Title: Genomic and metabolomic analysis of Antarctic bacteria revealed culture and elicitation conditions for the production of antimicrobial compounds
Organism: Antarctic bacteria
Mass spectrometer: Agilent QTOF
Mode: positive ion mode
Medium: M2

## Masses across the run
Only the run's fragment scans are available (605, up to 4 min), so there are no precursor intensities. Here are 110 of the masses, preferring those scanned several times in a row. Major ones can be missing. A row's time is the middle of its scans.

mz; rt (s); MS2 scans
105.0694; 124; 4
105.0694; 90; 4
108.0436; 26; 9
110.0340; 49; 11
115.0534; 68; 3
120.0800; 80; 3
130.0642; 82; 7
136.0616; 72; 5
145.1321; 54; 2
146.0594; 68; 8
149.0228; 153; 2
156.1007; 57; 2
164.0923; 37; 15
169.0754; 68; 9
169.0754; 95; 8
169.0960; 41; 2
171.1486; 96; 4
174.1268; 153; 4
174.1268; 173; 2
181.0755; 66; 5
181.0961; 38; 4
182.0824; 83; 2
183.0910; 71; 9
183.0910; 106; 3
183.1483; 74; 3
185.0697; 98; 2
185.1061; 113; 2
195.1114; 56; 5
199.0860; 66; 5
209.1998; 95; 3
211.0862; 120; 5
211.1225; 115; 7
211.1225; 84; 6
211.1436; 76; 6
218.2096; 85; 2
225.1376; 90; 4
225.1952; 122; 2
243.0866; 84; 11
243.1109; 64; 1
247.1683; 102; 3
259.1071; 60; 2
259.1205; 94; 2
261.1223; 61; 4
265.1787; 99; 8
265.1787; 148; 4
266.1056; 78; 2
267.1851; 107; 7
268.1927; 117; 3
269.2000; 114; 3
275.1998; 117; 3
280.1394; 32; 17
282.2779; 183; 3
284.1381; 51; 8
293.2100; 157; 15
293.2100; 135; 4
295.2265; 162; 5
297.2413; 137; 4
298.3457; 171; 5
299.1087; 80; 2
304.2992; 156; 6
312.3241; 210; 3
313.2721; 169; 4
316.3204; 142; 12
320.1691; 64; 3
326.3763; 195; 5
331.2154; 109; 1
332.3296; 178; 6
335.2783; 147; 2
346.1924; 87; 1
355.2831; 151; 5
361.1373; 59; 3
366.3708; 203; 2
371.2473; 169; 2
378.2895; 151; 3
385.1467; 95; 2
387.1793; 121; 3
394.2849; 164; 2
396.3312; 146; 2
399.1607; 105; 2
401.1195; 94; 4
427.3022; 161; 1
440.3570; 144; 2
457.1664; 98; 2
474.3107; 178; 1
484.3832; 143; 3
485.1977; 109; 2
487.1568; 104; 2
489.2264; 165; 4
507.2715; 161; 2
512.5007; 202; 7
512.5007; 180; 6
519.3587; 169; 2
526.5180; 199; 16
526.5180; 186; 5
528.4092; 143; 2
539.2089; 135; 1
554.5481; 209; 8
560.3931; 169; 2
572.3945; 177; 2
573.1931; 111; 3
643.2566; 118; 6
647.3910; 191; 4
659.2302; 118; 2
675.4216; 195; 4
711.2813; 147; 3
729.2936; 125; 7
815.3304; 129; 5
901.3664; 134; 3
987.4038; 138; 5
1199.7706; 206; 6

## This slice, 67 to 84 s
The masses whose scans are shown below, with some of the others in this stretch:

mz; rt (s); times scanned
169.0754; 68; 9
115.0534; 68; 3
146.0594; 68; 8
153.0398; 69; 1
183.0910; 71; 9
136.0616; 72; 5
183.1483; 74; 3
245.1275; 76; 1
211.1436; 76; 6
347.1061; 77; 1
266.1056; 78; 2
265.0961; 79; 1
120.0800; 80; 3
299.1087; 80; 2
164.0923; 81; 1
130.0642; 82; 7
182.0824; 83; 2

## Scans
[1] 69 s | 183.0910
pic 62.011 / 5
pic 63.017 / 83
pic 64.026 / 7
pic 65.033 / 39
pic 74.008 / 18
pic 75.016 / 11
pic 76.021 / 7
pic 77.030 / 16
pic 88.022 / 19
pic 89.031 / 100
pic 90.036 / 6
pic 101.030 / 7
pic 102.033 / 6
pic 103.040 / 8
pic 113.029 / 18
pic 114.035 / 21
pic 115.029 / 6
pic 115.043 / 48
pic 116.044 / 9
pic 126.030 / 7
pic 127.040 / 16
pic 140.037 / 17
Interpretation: Best ion formula, uncertain: C12H11N2+. This scan alone may not settle the call. Much of the strong signal is not assigned to this ion.

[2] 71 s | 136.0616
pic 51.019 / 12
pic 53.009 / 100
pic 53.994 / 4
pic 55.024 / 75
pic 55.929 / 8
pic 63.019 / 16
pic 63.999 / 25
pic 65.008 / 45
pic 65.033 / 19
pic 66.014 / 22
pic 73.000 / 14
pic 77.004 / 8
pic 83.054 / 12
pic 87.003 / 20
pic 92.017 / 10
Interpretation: Best ion formula, uncertain: C5H6N5+. This scan alone may not settle the call. Much of the strong signal is not assigned to this ion.

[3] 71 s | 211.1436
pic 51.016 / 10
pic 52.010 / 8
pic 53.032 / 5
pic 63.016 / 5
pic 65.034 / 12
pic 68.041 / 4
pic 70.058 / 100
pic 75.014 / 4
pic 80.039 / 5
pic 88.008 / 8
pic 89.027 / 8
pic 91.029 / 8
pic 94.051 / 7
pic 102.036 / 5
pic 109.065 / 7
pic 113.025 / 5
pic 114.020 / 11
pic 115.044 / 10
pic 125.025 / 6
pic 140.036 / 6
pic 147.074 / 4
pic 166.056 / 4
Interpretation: The ion is C11H19N2O2+. This scan alone may not settle the call. Much of the strong signal is not assigned to this ion.

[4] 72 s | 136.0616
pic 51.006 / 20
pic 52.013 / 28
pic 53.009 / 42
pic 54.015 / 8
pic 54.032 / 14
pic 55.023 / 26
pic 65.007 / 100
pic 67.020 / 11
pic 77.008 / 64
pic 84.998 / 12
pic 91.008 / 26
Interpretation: Best ion formula, uncertain: C5H6N5+. This scan alone may not settle the call. Much of the strong signal is not assigned to this ion.

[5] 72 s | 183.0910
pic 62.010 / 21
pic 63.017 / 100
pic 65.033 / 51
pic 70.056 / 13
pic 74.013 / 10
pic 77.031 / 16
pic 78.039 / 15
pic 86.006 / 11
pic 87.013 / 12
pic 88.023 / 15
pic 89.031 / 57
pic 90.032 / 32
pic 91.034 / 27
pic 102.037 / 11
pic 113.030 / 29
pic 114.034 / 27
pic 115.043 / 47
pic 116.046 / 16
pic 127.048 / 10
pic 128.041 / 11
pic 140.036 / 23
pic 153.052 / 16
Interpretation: The ion is C12H11N2+. This scan alone may not settle the call. Much of the strong signal is not assigned to this ion.

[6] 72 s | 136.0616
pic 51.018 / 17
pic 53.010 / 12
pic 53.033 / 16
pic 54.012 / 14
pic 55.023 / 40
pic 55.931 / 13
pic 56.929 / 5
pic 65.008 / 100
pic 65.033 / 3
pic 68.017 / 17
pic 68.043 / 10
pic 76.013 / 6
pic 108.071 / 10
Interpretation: Best ion formula, uncertain: C5H6N5+. This scan alone may not settle the call. Much of the strong signal is not assigned to this ion.

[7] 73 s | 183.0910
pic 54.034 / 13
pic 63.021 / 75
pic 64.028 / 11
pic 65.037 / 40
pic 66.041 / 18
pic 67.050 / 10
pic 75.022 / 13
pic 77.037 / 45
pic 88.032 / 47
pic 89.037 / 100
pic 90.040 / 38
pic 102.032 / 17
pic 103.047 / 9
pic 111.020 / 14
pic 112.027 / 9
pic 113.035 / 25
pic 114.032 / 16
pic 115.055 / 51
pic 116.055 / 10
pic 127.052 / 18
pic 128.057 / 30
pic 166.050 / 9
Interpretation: [M+H]+ of C12H10N2; best candidate, uncertain: Harman, Cc1nccc2c1[nH]c1ccccc12.
Peak formulas, by exact mass: 54.034: C3H4N+ (C9H7N lost); 63.021: C5H3+ (C7H8N2 lost); 65.037: C5H5+ (C7H6N2 lost); 77.037: C6H5+ (C6H6N2 lost); 89.037: C7H5+ (C5H6N2 lost); 102.032: C7H4N+ (C5H7N lost); 115.055: C9H7+ (C3H4N2 lost); 127.052: C10H7+ (C2H4N2 lost)
Chance of each structure for C12H10N2 [M+H]+: 52% Harman, Cc1nccc2c1[nH]c1ccccc12; 3% Marinoquinoline A, Cc1nc2ccccc2c2cc[nH]c12; 45% none of these

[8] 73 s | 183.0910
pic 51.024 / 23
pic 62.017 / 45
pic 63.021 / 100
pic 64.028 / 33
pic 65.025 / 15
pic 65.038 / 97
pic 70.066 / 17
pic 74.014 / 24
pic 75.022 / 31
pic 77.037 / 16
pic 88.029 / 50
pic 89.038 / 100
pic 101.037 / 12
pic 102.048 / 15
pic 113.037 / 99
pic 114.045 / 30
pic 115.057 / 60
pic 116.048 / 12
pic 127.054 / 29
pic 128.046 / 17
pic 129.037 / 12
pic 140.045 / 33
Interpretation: [M+H]+ of C12H10N2; best candidate, uncertain: Harman, Cc1nccc2c1[nH]c1ccccc12.
Peak formulas, by exact mass: 51.024: C4H3+ (C8H8N2 lost); 63.021: C5H3+ (C7H8N2 lost); 65.038: C5H5+ (C7H6N2 lost); 77.037: C6H5+ (C6H6N2 lost); 89.038: C7H5+ (C5H6N2 lost); 101.037: C8H5+ (C4H6N2 lost); 113.037: C9H5+ (C3H6N2 lost); 116.048: C8H6N+ (C4H5N lost); 127.054: C10H7+ (C2H4N2 lost)
Chance of each structure for C12H10N2 [M+H]+: 52% Harman, Cc1nccc2c1[nH]c1ccccc12; 3% Marinoquinoline A, Cc1nc2ccccc2c2cc[nH]c12; 45% none of these

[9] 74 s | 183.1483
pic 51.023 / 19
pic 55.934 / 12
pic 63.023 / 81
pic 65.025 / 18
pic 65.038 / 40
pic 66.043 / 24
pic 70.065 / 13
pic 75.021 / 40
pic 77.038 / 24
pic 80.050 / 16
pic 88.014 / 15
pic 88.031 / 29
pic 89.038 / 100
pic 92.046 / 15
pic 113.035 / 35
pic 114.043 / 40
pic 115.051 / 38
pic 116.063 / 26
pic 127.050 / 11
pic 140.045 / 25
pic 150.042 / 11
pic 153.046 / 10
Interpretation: Ion C10H19N2O+, likely [M+H]+ of C10H18N2O; structure open. This scan alone may not settle the call.
Peak formulas, by exact mass: 51.023: C4H3+ (C6H16N2O lost); 63.023: C5H3+; 65.038: C5H5+ (C5H14N2O lost); 70.065: C4H8N+ (C6H11NO lost); 77.038: C6H5+; 80.050: C5H6N+ (C5H13NO lost); 89.038: C7H5+

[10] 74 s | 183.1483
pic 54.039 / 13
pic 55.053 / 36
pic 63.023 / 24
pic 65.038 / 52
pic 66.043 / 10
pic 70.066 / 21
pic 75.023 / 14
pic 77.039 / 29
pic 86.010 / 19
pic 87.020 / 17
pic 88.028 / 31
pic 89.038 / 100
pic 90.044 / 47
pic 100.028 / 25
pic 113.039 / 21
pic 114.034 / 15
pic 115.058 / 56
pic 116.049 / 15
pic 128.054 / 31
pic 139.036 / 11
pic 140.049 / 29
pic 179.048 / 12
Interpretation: Best ion formula, uncertain: C10H19N2O+. This scan alone may not settle the call. Much of the strong signal is not assigned to this ion.

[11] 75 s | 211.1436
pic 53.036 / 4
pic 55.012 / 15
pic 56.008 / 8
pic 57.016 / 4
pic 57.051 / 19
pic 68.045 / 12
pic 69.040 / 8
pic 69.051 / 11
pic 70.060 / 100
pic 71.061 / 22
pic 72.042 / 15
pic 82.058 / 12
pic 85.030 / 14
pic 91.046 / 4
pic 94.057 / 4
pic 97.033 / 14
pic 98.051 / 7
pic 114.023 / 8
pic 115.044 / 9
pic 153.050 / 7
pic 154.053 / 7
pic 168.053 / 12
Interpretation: The ion is C11H19N2O2+. This scan alone may not settle the call. Much of the strong signal is not assigned to this ion.

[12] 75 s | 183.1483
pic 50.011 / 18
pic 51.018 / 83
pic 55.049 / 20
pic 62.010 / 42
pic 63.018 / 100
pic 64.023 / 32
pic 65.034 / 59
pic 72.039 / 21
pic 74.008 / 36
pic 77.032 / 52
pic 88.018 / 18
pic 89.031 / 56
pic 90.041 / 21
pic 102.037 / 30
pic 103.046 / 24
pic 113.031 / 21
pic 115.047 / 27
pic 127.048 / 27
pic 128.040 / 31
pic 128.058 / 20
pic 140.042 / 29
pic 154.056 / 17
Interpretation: Best ion formula, uncertain: C10H19N2O+. This scan alone may not settle the call. Much of the strong signal is not assigned to this ion.

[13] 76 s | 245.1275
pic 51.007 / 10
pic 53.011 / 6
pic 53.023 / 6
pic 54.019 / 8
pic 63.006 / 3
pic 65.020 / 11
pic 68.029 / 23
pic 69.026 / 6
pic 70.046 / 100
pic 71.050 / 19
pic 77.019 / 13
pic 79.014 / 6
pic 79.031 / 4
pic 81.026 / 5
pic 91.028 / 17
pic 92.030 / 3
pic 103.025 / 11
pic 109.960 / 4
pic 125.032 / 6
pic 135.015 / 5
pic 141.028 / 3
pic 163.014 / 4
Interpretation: Best ion formula, uncertain: C14H17N2O2+. This scan alone may not settle the call. Much of the strong signal is not assigned to this ion.

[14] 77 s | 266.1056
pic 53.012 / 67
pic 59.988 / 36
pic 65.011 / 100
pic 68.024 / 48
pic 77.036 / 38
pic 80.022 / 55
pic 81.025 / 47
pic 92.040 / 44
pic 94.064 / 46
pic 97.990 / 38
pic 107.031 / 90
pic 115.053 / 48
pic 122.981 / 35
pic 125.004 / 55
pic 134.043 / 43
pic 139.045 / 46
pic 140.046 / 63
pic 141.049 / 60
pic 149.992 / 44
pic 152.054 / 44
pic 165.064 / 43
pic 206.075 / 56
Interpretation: Small ions: 80.022 C3H2N3+, 53.012 C2HN2+. No formula scored well. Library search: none.

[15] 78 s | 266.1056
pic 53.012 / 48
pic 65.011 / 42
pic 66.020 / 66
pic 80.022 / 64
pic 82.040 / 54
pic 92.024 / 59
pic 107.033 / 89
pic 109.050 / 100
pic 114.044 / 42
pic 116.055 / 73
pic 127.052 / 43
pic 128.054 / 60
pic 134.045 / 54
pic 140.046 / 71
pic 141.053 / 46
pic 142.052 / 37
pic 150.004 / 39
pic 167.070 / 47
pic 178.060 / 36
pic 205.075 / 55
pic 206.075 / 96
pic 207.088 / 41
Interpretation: Small ions: 53.012 C2HN2+. No formula scored well. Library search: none.

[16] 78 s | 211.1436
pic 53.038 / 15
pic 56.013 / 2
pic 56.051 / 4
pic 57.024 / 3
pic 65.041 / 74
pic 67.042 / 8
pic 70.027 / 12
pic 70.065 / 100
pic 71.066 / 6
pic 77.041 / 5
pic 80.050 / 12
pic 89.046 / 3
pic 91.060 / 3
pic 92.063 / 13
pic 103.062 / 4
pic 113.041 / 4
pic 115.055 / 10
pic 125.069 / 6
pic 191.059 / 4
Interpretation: Ion C11H19N2O2+, likely [M+H]+ of C11H18N2O2; structure open.
Peak formulas, by exact mass: 53.038: C4H5+ (C7H14N2O2 lost); 70.027: C3H4NO+ (C8H15NO lost); 70.065: C4H8N+ (C7H11NO2 lost); 80.050: C5H6N+ (C6H13NO2 lost); 115.055: C9H7+; 125.069: C6H9N2O+ (C5H10O lost)

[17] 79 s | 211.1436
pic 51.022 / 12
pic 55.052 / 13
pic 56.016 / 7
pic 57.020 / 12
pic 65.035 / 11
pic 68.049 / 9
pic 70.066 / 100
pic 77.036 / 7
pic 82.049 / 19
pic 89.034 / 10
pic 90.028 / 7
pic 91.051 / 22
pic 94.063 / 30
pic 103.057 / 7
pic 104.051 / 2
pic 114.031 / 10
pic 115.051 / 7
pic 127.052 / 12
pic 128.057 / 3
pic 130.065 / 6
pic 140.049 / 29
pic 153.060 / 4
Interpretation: Ion C11H19N2O2+, likely [M+H]+ of C11H18N2O2; structure open.
Peak formulas, by exact mass: 51.022: C4H3+ (C7H16N2O2 lost); 55.052: C4H7+ (C7H12N2O2 lost); 68.049: C4H6N+ (C7H13NO2 lost); 70.066: C4H8N+ (C7H11NO2 lost); 89.034: C2H5N2O2+ (C9H14 lost); 91.051: C2H7N2O2+ (C9H12 lost); 115.051: C4H7N2O2+ (C7H12 lost); 130.065: C9H8N+

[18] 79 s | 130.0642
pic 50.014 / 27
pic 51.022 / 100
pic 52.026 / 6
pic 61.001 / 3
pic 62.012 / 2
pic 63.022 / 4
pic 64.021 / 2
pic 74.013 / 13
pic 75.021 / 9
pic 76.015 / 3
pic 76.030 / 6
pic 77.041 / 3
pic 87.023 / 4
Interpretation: Putatively Quinoline (C9H7N, [M+H]+): c1ccc2ncccc2c1.
Peak formulas, by exact mass: 51.022: C4H3+ (C5H5N lost); 63.022: C5H3+ (C4H5N lost)

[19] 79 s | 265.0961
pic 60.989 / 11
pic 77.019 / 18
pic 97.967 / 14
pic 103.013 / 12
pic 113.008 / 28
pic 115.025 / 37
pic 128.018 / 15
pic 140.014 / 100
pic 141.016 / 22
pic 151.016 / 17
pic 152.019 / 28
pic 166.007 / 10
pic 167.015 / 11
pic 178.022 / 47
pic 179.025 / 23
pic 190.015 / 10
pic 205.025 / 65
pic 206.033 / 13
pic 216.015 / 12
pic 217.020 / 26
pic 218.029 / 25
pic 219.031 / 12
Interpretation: Best ion formula, uncertain: C16H13N2O2+. This scan alone may not settle the call. Much of the strong signal is not assigned to this ion.

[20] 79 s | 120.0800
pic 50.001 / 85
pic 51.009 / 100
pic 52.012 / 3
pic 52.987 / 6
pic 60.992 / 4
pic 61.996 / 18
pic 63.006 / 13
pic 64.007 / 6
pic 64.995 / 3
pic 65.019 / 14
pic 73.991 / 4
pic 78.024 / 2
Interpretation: The ion is C8H10N+.
Peak formulas, by exact mass: 50.001: C3N+ (C5H10 lost)

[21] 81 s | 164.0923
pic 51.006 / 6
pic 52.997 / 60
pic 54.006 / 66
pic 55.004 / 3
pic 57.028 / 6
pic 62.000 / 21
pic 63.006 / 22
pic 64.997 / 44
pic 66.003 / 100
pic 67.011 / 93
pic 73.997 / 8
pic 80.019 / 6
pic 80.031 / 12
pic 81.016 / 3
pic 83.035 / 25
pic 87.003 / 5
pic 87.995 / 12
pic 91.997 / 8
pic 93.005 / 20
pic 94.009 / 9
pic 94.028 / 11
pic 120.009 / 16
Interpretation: The ion is C7H10N5+. This scan alone may not settle the call. Much of the strong signal is not assigned to this ion.

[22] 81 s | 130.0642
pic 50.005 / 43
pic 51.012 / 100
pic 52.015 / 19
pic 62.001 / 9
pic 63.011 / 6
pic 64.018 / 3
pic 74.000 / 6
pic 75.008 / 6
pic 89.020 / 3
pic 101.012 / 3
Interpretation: Best ion formula, uncertain: C9H8N+. Much of the strong signal is not assigned to this ion.

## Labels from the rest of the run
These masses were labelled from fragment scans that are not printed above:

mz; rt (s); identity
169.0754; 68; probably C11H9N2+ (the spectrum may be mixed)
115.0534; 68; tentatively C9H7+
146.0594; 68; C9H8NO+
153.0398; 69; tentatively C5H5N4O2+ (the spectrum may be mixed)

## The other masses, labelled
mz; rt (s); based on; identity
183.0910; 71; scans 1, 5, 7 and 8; tentatively Harman, C12H10N2 [M+H]+
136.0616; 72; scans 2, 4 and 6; tentatively C5H6N5+ (the spectrum may be mixed)
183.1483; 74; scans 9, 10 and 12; probably C10H18N2O [M+H]+
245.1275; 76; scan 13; tentatively C14H17N2O2+ (the spectrum may be mixed)
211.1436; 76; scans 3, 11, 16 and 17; probably C11H18N2O2 [M+H]+
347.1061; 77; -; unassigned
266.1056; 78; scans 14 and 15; unassigned
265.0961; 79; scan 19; tentatively C16H13N2O2+ (the spectrum may be mixed)
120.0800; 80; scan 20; C8H10N+
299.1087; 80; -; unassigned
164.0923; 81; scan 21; probably C7H10N5+ (the spectrum may be mixed)
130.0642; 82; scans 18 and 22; putatively Quinoline, C9H7N [M+H]+
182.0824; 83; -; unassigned